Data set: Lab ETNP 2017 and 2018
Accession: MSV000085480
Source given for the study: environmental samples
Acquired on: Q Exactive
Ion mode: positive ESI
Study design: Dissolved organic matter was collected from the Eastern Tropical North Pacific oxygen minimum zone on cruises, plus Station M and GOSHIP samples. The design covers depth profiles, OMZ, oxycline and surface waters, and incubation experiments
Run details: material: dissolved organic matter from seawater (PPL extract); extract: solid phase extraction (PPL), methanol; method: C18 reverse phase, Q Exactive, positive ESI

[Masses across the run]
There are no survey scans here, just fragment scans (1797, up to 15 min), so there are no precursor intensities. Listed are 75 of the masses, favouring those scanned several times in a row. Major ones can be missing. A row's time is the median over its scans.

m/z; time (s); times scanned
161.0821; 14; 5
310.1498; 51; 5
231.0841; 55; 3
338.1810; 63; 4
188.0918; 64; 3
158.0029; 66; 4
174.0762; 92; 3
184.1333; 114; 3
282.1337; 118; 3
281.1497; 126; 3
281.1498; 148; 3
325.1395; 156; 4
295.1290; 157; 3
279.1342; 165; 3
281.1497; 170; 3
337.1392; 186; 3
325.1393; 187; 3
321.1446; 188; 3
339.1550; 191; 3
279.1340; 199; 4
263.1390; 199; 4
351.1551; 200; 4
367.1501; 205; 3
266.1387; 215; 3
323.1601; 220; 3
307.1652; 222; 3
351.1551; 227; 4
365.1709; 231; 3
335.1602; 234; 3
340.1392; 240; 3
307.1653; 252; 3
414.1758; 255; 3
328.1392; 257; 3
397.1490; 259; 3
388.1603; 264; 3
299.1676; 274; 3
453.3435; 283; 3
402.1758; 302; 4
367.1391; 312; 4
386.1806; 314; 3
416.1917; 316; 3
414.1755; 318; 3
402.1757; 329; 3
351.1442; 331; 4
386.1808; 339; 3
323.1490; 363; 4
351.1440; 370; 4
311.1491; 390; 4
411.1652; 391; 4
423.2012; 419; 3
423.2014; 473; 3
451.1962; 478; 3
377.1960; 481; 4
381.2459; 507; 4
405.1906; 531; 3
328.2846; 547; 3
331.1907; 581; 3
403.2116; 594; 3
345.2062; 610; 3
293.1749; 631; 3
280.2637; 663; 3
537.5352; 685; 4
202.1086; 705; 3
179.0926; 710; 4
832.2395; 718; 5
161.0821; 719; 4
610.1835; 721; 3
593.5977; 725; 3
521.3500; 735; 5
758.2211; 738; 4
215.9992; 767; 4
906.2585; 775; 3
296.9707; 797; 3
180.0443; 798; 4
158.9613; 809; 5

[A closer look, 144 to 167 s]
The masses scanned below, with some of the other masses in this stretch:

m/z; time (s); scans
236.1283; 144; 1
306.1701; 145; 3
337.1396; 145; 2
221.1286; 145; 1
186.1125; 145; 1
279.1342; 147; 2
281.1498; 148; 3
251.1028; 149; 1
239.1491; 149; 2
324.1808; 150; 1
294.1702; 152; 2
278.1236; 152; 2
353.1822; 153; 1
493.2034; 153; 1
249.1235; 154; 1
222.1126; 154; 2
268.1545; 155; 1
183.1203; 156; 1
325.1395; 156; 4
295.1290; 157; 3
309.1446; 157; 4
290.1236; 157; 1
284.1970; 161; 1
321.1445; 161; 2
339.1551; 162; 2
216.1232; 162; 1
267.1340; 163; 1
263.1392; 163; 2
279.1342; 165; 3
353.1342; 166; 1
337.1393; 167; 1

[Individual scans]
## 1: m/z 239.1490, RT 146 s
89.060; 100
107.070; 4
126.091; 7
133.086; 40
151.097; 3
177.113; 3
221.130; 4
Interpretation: Composition C10H23O6+; not identified further. Possibly formed in the source. Confidence 1.00.
Peaks:
  m/z 89.060 C4H9O2+
  m/z 133.086 C6H13O3+

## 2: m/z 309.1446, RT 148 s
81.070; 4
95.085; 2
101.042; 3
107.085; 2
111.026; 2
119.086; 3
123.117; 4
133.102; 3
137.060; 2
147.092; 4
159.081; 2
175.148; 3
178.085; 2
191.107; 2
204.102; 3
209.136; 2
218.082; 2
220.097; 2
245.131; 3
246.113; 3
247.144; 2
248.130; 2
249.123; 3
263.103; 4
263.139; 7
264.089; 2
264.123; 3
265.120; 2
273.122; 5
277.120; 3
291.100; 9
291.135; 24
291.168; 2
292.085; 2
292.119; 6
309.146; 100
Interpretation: Composition C15H21N2O5+; not identified further. Confidence 0.98.
Peaks:
  m/z 81.070 C6H9+
  m/z 95.085 C7H11+
  m/z 107.085 C8H11+
  m/z 119.086 C9H11+
  m/z 123.117 C9H15+
  m/z 133.102 C10H13+
  m/z 137.060 C8H9O2+
  m/z 147.092 C9H11N2+
  m/z 159.081 C11H11O+
  m/z 175.148 C13H19+
  m/z 178.085 C10H12NO2+
  m/z 191.107 C12H15O2+
  m/z 204.102 C12H14NO2+
  m/z 218.082 C12H12NO3+ loss of C3H9NO2
  m/z 220.097 C12H14NO3+ loss of C3H7NO2
  m/z 246.113 C14H16NO3+ loss of CH5NO2
  m/z 247.144 C14H19N2O2+ loss of CH2O3
  m/z 249.123 C13H17N2O3+ loss of C2H4O2
  m/z 263.103 C13H15N2O4+ loss of C2H6O
  m/z 263.139 C14H19N2O3+ loss of CH2O2
  m/z 264.123 C14H18NO4+ loss of CH3NO
  m/z 273.122 C15H17N2O3+ loss of 2 H2O
  m/z 291.135 C15H19N2O4+ loss of H2O
  m/z 292.119 C15H18NO5+ loss of NH3
  m/z 309.146 C15H21N2O5+ (precursor)

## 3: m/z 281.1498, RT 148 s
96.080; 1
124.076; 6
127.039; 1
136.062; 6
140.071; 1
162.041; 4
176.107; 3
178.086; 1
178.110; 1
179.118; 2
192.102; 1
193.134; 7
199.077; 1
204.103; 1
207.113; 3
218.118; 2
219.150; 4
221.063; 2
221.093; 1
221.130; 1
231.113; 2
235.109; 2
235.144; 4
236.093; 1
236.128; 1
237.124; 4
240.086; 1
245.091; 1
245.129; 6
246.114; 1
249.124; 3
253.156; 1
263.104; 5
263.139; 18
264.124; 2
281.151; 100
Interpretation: Composition C14H21N2O4+; not identified further. Confidence 0.97.
Peaks:
  m/z 96.080 C6H10N+
  m/z 124.076 C7H10NO+
  m/z 127.039 C6H7O3+
  m/z 140.071 C7H10NO2+
  m/z 176.107 C11H14NO+
  m/z 178.086 C10H12NO2+
  m/z 179.118 C10H15N2O+
  m/z 192.102 C11H14NO2+ loss of C3H7NO2
  m/z 193.134 C11H17N2O+ loss of C3H4O3
  m/z 204.103 C12H14NO2+ loss of C2H7NO2
  m/z 207.113 C11H15N2O2+ loss of C3H6O2
  m/z 218.118 C13H16NO2+ loss of CH5NO2
  m/z 219.150 C13H19N2O+ loss of CH2O3
  m/z 221.093 C11H13N2O3+ loss of C3H8O
  m/z 221.130 C12H17N2O2+ loss of C2H4O2
  m/z 231.113 C13H15N2O2+
  m/z 235.144 C13H19N2O2+ loss of CH2O2
  m/z 236.093 C12H14NO4+ loss of C2H7N
  m/z 236.128 C13H18NO3+ loss of CH3NO
  m/z 237.124 C12H17N2O3+ loss of C2H4O
  m/z 245.129 C14H17N2O2+ loss of 2 H2O
  m/z 249.124 C13H17N2O3+ loss of CH4O
  m/z 253.156 C13H21N2O3+ loss of CO
  m/z 263.139 C14H19N2O3+ loss of H2O
  m/z 264.124 C14H18NO4+ loss of NH3
  m/z 281.151 C14H21N2O4+ (precursor)

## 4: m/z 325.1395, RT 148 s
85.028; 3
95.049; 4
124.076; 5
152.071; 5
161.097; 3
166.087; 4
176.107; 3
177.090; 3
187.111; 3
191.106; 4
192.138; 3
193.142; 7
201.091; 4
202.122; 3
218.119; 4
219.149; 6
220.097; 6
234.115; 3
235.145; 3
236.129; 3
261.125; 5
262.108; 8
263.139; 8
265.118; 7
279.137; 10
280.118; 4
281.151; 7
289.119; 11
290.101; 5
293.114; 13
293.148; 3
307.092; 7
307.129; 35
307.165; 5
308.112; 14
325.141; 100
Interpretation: Composition C15H21N2O6+; not identified further. Confidence 0.99.
Peaks:
  m/z 85.028 C4H5O2+
  m/z 95.049 C6H7O+
  m/z 124.076 C7H10NO+
  m/z 152.071 C8H10NO2+
  m/z 161.097 C11H13O+
  m/z 166.087 C9H12NO2+
  m/z 176.107 C11H14NO+
  m/z 177.090 C11H13O2+
  m/z 187.111 C13H15O+
  m/z 191.106 C12H15O2+
  m/z 192.138 C12H18NO+
  m/z 201.091 C13H13O2+
  m/z 202.122 C13H16NO+
  m/z 218.119 C13H16NO2+
  m/z 219.149 C13H19N2O+
  m/z 220.097 C12H14NO3+
  m/z 235.145 C13H19N2O2+ loss of C2H2O4
  m/z 236.129 C13H18NO3+ loss of C2H3NO3
  m/z 262.108 C14H16NO4+ loss of CH5NO2
  m/z 263.139 C14H19N2O3+ loss of CH2O3
  m/z 265.118 C13H17N2O4+ loss of C2H4O2
  m/z 280.118 C14H18NO5+ loss of CH3NO
  m/z 281.151 C14H21N2O4+ loss of CO2
  m/z 289.119 C15H17N2O4+ loss of 2 H2O
  m/z 290.101 C15H16NO5+ loss of H2O + NH3
  m/z 293.114 C14H17N2O5+ loss of CH4O
  m/z 307.129 C15H19N2O5+ loss of H2O
  m/z 308.112 C15H18NO6+ loss of NH3
  m/z 325.141 C15H21N2O6+ (precursor)

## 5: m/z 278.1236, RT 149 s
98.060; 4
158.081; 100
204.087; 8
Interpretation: Likely formula C11H19NO7 ([M+H]+, ion C11H20NO7+). Confidence 0.97.
Peaks:
  m/z 158.081 C7H12NO3+
  m/z 204.087 C8H14NO5+ loss of C3H6O2

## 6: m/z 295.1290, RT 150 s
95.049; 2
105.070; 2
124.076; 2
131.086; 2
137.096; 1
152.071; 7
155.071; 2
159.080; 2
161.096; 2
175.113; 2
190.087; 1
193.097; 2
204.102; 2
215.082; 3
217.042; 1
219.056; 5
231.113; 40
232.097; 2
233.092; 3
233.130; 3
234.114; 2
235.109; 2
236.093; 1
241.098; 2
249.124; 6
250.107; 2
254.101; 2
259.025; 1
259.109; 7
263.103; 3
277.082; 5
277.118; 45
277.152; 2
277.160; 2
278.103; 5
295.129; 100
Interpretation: Composition C14H19N2O5+; not identified further. Confidence 1.00.
Peaks:
  m/z 124.076 C7H10NO+
  m/z 152.071 C8H10NO2+
  m/z 204.102 C12H14NO2+ loss of C2H5NO3
  m/z 215.082 C12H11N2O2+
  m/z 231.113 C13H15N2O2+ loss of CH2O2 + H2O
  m/z 232.097 C13H14NO3+ loss of CH5NO2
  m/z 233.092 C12H13N2O3+ loss of C2H6O2
  m/z 234.114 C13H16NO3+ loss of CH3NO2
  m/z 241.098 C14H13N2O2+ loss of 3 H2O
  m/z 249.124 C13H17N2O3+ loss of CH2O2
  m/z 250.107 C13H16NO4+ loss of CH3NO
  m/z 263.103 C13H15N2O4+ loss of CH4O
  m/z 277.118 C14H17N2O4+ loss of H2O
  m/z 278.103 C14H16NO5+ loss of NH3
  m/z 295.129 C14H19N2O5+ (precursor)

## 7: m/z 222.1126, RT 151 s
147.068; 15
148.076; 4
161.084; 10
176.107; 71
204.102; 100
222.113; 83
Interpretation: Composition C12H16NO3+; not identified further. Confidence 1.00.
Peaks:
  m/z 147.068 C9H9NO+•
  m/z 176.107 C11H14NO+ loss of CH2O2
  m/z 204.102 C12H14NO2+ loss of H2O
  m/z 222.113 C12H16NO3+ (precursor)

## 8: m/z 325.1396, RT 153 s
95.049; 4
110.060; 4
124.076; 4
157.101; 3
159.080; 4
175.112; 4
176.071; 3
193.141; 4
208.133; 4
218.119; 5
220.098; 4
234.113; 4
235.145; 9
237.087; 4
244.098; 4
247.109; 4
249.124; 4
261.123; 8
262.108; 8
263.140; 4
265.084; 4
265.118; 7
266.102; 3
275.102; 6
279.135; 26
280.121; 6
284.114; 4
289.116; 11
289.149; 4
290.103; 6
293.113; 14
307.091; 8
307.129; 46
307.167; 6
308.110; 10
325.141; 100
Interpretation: Composition C15H21N2O6+; not identified further. Confidence 0.99.
Peaks:
  m/z 95.049 C6H7O+
  m/z 110.060 C6H8NO+
  m/z 124.076 C7H10NO+
  m/z 157.101 C12H13+
  m/z 159.080 C11H11O+
  m/z 175.112 C12H15O+
  m/z 176.071 C10H10NO2+
  m/z 208.133 C12H18NO2+
  m/z 234.113 C13H16NO3+ loss of C2H5NO3
  m/z 235.145 C13H19N2O2+ loss of C2H2O4
  m/z 237.087 C11H13N2O4+ loss of C4H8O2
  m/z 247.109 C13H15N2O3+ loss of C2H6O3
  m/z 249.124 C13H17N2O3+ loss of C2H4O3
  m/z 261.123 C14H17N2O3+ loss of CH2O2 + H2O
  m/z 262.108 C14H16NO4+ loss of CH5NO2
  m/z 263.140 C14H19N2O3+ loss of CH2O3
  m/z 265.118 C13H17N2O4+ loss of C2H4O2
  m/z 266.102 C13H16NO5+ loss of C2H5NO
  m/z 275.102 C14H15N2O4+
  m/z 279.135 C14H19N2O4+ loss of CH2O2
  m/z 284.114 C13H18NO6+ loss of C2H3N
  m/z 290.103 C15H16NO5+ loss of H2O + NH3
  m/z 293.113 C14H17N2O5+ loss of CH4O
  m/z 307.129 C15H19N2O5+ loss of H2O
  m/z 325.141 C15H21N2O6+ (precursor)

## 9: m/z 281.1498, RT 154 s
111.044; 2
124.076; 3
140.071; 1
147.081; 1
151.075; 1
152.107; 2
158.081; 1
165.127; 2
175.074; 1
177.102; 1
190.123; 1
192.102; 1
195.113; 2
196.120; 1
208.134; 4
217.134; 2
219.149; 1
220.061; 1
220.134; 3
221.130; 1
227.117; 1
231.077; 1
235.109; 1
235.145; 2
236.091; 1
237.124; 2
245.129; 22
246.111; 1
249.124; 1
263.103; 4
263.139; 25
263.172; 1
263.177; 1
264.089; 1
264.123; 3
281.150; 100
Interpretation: Composition C14H21N2O4+; not identified further. Confidence 1.00.
Peaks:
  m/z 111.044 C6H7O2+
  m/z 124.076 C7H10NO+
  m/z 140.071 C7H10NO2+
  m/z 147.081 C10H11O+
  m/z 152.107 C9H14NO+
  m/z 165.127 C11H17O+
  m/z 177.102 C10H13N2O+
  m/z 190.123 C12H16NO+ loss of C2H5NO3
  m/z 192.102 C11H14NO2+ loss of C3H7NO2
  m/z 195.113 C10H15N2O2+ loss of C4H6O2
  m/z 208.134 C12H18NO2+ loss of C2H3NO2
  m/z 217.134 C13H17N2O+ loss of CH2O2 + H2O
  m/z 220.134 C13H18NO2+ loss of CH3NO2
  m/z 227.117 C14H15N2O+ loss of 3 H2O
  m/z 235.109 C12H15N2O3+ loss of C2H6O
  m/z 235.145 C13H19N2O2+ loss of CH2O2
  m/z 237.124 C12H17N2O3+ loss of C2H4O
  m/z 245.129 C14H17N2O2+ loss of 2 H2O
  m/z 249.124 C13H17N2O3+ loss of CH4O
  m/z 263.139 C14H19N2O3+ loss of H2O
  m/z 264.123 C14H18NO4+ loss of NH3
  m/z 281.150 C14H21N2O4+ (precursor)

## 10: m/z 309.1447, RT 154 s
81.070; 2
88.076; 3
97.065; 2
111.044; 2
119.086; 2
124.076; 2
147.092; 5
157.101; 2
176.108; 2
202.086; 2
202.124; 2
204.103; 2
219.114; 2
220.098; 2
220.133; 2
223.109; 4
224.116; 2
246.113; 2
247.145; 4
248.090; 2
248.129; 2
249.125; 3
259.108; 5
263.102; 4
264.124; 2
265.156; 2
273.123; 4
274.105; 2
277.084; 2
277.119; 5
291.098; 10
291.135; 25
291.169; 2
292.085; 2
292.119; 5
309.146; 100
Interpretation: Composition C15H21N2O5+; not identified further. Confidence 0.98.
Peaks:
  m/z 81.070 C6H9+
  m/z 88.076 C4H10NO+
  m/z 97.065 C6H9O+
  m/z 111.044 C6H7O2+
  m/z 119.086 C9H11+
  m/z 124.076 C7H10NO+
  m/z 147.092 C9H11N2+
  m/z 157.101 C12H13+
  m/z 176.108 C11H14NO+
  m/z 202.086 C12H12NO2+
  m/z 202.124 C13H16NO+
  m/z 204.103 C12H14NO2+
  m/z 220.098 C12H14NO3+ loss of C3H7NO2
  m/z 220.133 C13H18NO2+ loss of C2H3NO3
  m/z 223.109 C11H15N2O3+ loss of C4H6O2
  m/z 246.113 C14H16NO3+ loss of CH5NO2
  m/z 247.145 C14H19N2O2+ loss of CH2O3
  m/z 248.129 C14H18NO3+ loss of CH3NO2
  m/z 259.108 C14H15N2O3+
  m/z 263.102 C13H15N2O4+ loss of C2H6O
  m/z 264.124 C14H18NO4+ loss of CH3NO
  m/z 265.156 C14H21N2O3+ loss of CO2
  m/z 273.123 C15H17N2O3+ loss of 2 H2O
  m/z 277.119 C14H17N2O4+ loss of CH4O
  m/z 291.135 C15H19N2O4+ loss of H2O
  m/z 292.119 C15H18NO5+ loss of NH3
  m/z 309.146 C15H21N2O5+ (precursor)

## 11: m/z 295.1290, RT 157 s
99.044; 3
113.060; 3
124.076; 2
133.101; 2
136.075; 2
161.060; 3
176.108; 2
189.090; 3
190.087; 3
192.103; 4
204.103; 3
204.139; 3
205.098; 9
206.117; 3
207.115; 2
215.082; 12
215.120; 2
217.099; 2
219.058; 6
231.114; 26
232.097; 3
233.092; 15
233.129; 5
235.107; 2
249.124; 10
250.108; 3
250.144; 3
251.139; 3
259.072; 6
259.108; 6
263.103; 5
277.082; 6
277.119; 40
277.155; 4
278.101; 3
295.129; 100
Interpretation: Composition C14H19N2O5+; not identified further. Confidence 1.00.
Peaks:
  m/z 99.044 C5H7O2+
  m/z 113.060 C6H9O2+
  m/z 124.076 C7H10NO+
  m/z 133.101 C10H13+
  m/z 136.075 C8H10NO+
  m/z 161.060 C10H9O2+
  m/z 189.090 C12H13O2+
  m/z 190.087 C11H12NO2+
  m/z 192.103 C11H14NO2+
  m/z 204.103 C12H14NO2+ loss of C2H5NO3
  m/z 204.139 C13H18NO+ loss of CHNO4
  m/z 206.117 C12H16NO2+ loss of C2H3NO3
  m/z 215.082 C12H11N2O2+
  m/z 231.114 C13H15N2O2+ loss of CH2O2 + H2O
  m/z 232.097 C13H14NO3+ loss of CH5NO2
  m/z 233.092 C12H13N2O3+ loss of C2H6O2
  m/z 233.129 C13H17N2O2+ loss of CH2O3
  m/z 235.107 C12H15N2O3+ loss of C2H4O2
  m/z 249.124 C13H17N2O3+ loss of CH2O2
  m/z 250.108 C13H16NO4+ loss of CH3NO
  m/z 251.139 C13H19N2O3+ loss of CO2
  m/z 259.108 C14H15N2O3+ loss of 2 H2O
  m/z 263.103 C13H15N2O4+ loss of CH4O
  m/z 277.119 C14H17N2O4+ loss of H2O
  m/z 278.101 C14H16NO5+ loss of NH3
  m/z 295.129 C14H19N2O5+ (precursor)

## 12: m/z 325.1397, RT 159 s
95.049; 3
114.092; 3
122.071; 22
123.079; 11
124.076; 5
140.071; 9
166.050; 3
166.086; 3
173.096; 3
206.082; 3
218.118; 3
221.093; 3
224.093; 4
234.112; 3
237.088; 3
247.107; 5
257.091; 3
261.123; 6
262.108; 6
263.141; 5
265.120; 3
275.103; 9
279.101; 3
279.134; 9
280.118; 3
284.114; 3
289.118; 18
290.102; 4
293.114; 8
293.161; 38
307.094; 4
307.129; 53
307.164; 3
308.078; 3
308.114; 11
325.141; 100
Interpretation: Composition C15H21N2O6+; not identified further. Confidence 0.99.
Peaks:
  m/z 95.049 C6H7O+
  m/z 114.092 C6H12NO+
  m/z 140.071 C7H10NO2+
  m/z 166.050 C8H8NO3+
  m/z 166.086 C9H12NO2+
  m/z 173.096 C12H13O+
  m/z 206.082 C11H12NO3+
  m/z 218.118 C13H16NO2+
  m/z 221.093 C11H13N2O3+
  m/z 224.093 C11H14NO4+
  m/z 234.112 C13H16NO3+ loss of C2H5NO3
  m/z 237.088 C11H13N2O4+ loss of C4H8O2
  m/z 247.107 C13H15N2O3+ loss of C2H6O3
  m/z 257.091 C14H13N2O3+
  m/z 261.123 C14H17N2O3+ loss of CH2O2 + H2O
  m/z 262.108 C14H16NO4+ loss of CH5NO2
  m/z 275.103 C14H15N2O4+
  m/z 279.134 C14H19N2O4+ loss of CH2O2
  m/z 280.118 C14H18NO5+ loss of CH3NO
  m/z 284.114 C13H18NO6+ loss of C2H3N
  m/z 289.118 C15H17N2O4+ loss of 2 H2O
  m/z 290.102 C15H16NO5+ loss of H2O + NH3
  m/z 293.114 C14H17N2O5+ loss of CH4O
  m/z 307.129 C15H19N2O5+ loss of H2O
  m/z 308.114 C15H18NO6+ loss of NH3
  m/z 325.141 C15H21N2O6+ (precursor)

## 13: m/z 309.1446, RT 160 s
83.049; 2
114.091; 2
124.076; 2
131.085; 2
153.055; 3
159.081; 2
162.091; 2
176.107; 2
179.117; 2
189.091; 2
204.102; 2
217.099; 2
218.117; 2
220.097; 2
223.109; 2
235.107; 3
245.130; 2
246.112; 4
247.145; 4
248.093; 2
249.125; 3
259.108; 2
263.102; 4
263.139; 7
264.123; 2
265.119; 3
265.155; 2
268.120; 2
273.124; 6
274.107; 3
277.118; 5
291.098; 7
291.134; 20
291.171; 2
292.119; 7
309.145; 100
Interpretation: Composition C15H21N2O5+; not identified further. Confidence 1.00.
Peaks:
  m/z 83.049 C5H7O+
  m/z 114.091 C6H12NO+
  m/z 124.076 C7H10NO+
  m/z 131.085 C10H11+
  m/z 153.055 C8H9O3+
  m/z 159.081 C11H11O+
  m/z 162.091 C10H12NO+
  m/z 176.107 C11H14NO+
  m/z 189.091 C12H13O2+
  m/z 204.102 C12H14NO2+
  m/z 218.117 C13H16NO2+ loss of C2H5NO3
  m/z 220.097 C12H14NO3+ loss of C3H7NO2
  m/z 223.109 C11H15N2O3+ loss of C4H6O2
  m/z 235.107 C12H15N2O3+ loss of C3H6O2
  m/z 246.112 C14H16NO3+ loss of CH5NO2
  m/z 247.145 C14H19N2O2+ loss of CH2O3
  m/z 248.093 C13H14NO4+ loss of C2H7NO
  m/z 259.108 C14H15N2O3+
  m/z 263.102 C13H15N2O4+ loss of C2H6O
  m/z 263.139 C14H19N2O3+ loss of CH2O2
  m/z 264.123 C14H18NO4+ loss of CH3NO
  m/z 265.119 C13H17N2O4+ loss of C2H4O
  m/z 265.155 C14H21N2O3+ loss of CO2
  m/z 273.124 C15H17N2O3+ loss of 2 H2O
  m/z 274.107 C15H16NO4+ loss of H2O + NH3
  m/z 277.118 C14H17N2O4+ loss of CH4O
  m/z 291.134 C15H19N2O4+ loss of H2O
  m/z 292.119 C15H18NO5+ loss of NH3
  m/z 309.145 C15H21N2O5+ (precursor)

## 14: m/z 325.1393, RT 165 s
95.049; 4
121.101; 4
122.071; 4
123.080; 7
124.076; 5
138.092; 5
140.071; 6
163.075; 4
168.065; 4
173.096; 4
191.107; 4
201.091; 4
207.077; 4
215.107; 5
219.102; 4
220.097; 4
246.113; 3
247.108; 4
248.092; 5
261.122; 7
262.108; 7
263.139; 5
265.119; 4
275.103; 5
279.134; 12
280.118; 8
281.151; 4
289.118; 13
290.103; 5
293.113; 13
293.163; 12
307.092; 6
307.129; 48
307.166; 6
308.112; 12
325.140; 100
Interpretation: Likely formula C15H20N2O6 ([M+H]+, ion C15H21N2O6+). Confidence 0.71.
Peaks:
  m/z 95.049 C6H7O+
  m/z 121.101 C9H13+
  m/z 123.080 C8H11O+
  m/z 124.076 C7H10NO+
  m/z 138.092 C8H12NO+
  m/z 140.071 C7H10NO2+
  m/z 163.075 C10H11O2+
  m/z 168.065 C8H10NO3+
  m/z 173.096 C12H13O+
  m/z 191.107 C12H15O2+
  m/z 201.091 C13H13O2+
  m/z 207.077 C10H11N2O3+
  m/z 215.107 C14H15O2+
  m/z 219.102 C13H15O3+
  m/z 220.097 C12H14NO3+
  m/z 246.113 C14H16NO3+ loss of CH5NO3
  m/z 247.108 C13H15N2O3+ loss of C2H6O3
  m/z 248.092 C13H14NO4+ loss of C2H7NO2
  m/z 262.108 C14H16NO4+ loss of CH5NO2
  m/z 263.139 C14H19N2O3+ loss of CH2O3
  m/z 265.119 C13H17N2O4+ loss of C2H4O2
  m/z 275.103 C14H15N2O4+
  m/z 279.134 C14H19N2O4+ loss of CH2O2
  m/z 280.118 C14H18NO5+ loss of CH3NO
  m/z 281.151 C14H21N2O4+ loss of CO2
  m/z 289.118 C15H17N2O4+ loss of 2 H2O
  m/z 290.103 C15H16NO5+ loss of H2O + NH3
  m/z 293.113 C14H17N2O5+ loss of CH4O
  m/z 307.129 C15H19N2O5+ loss of H2O
  m/z 308.112 C15H18NO6+ loss of NH3
  m/z 325.140 C15H21N2O6+ (precursor)

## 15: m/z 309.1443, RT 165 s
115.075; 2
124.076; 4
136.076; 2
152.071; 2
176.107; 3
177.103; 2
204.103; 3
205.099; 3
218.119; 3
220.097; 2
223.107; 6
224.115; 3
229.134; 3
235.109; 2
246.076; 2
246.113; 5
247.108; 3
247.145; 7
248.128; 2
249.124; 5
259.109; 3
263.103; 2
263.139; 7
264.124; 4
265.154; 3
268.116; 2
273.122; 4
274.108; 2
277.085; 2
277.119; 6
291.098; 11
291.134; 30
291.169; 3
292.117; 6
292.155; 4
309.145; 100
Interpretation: Composition C15H21N2O5+; not identified further. Confidence 0.99.
Peaks:
  m/z 115.075 C6H11O2+
  m/z 124.076 C7H10NO+
  m/z 136.076 C8H10NO+
  m/z 152.071 C8H10NO2+
  m/z 176.107 C11H14NO+
  m/z 204.103 C12H14NO2+
  m/z 220.097 C12H14NO3+ loss of C3H7NO2
  m/z 223.107 C11H15N2O3+ loss of C4H6O2
  m/z 224.115 C11H16N2O3+•
  m/z 229.134 C14H17N2O+ loss of CH4O4
  m/z 246.076 C13H12NO4+
  m/z 246.113 C14H16NO3+ loss of CH5NO2
  m/z 247.108 C13H15N2O3+ loss of C2H6O2
  m/z 247.145 C14H19N2O2+ loss of CH2O3
  m/z 248.128 C14H18NO3+ loss of CH3NO2
  m/z 249.124 C13H17N2O3+ loss of C2H4O2
  m/z 259.109 C14H15N2O3+
  m/z 263.103 C13H15N2O4+ loss of C2H6O
  m/z 263.139 C14H19N2O3+ loss of CH2O2
  m/z 264.124 C14H18NO4+ loss of CH3NO
  m/z 265.154 C14H21N2O3+ loss of CO2
  m/z 274.108 C15H16NO4+ loss of H2O + NH3
  m/z 277.119 C14H17N2O4+ loss of CH4O
  m/z 291.134 C15H19N2O4+ loss of H2O
  m/z 292.117 C15H18NO5+ loss of NH3
  m/z 309.145 C15H21N2O5+ (precursor)

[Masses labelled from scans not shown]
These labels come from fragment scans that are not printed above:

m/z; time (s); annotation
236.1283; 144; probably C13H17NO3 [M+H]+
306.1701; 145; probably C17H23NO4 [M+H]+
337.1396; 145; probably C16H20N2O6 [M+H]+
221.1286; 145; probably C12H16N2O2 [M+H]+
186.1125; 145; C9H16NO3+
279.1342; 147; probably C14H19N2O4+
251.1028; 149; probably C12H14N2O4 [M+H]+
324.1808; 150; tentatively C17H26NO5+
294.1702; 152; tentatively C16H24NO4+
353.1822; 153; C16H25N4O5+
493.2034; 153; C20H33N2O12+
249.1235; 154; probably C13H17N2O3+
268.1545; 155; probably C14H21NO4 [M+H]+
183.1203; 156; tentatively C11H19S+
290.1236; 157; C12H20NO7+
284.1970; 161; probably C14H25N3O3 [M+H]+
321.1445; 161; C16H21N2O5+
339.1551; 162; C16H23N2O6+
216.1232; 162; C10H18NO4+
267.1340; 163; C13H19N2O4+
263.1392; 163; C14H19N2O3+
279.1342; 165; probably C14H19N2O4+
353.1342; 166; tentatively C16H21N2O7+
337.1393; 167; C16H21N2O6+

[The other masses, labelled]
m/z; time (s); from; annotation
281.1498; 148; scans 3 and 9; C14H21N2O4+
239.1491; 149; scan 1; C10H23O6+
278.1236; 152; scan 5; probably C11H19NO7 [M+H]+
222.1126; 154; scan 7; C12H16NO3+
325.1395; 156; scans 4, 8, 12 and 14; probably C15H20N2O6 [M+H]+
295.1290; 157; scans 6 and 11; C14H19N2O5+
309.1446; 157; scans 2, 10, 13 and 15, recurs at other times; C15H21N2O5+ (perhaps background, or a peak's tail)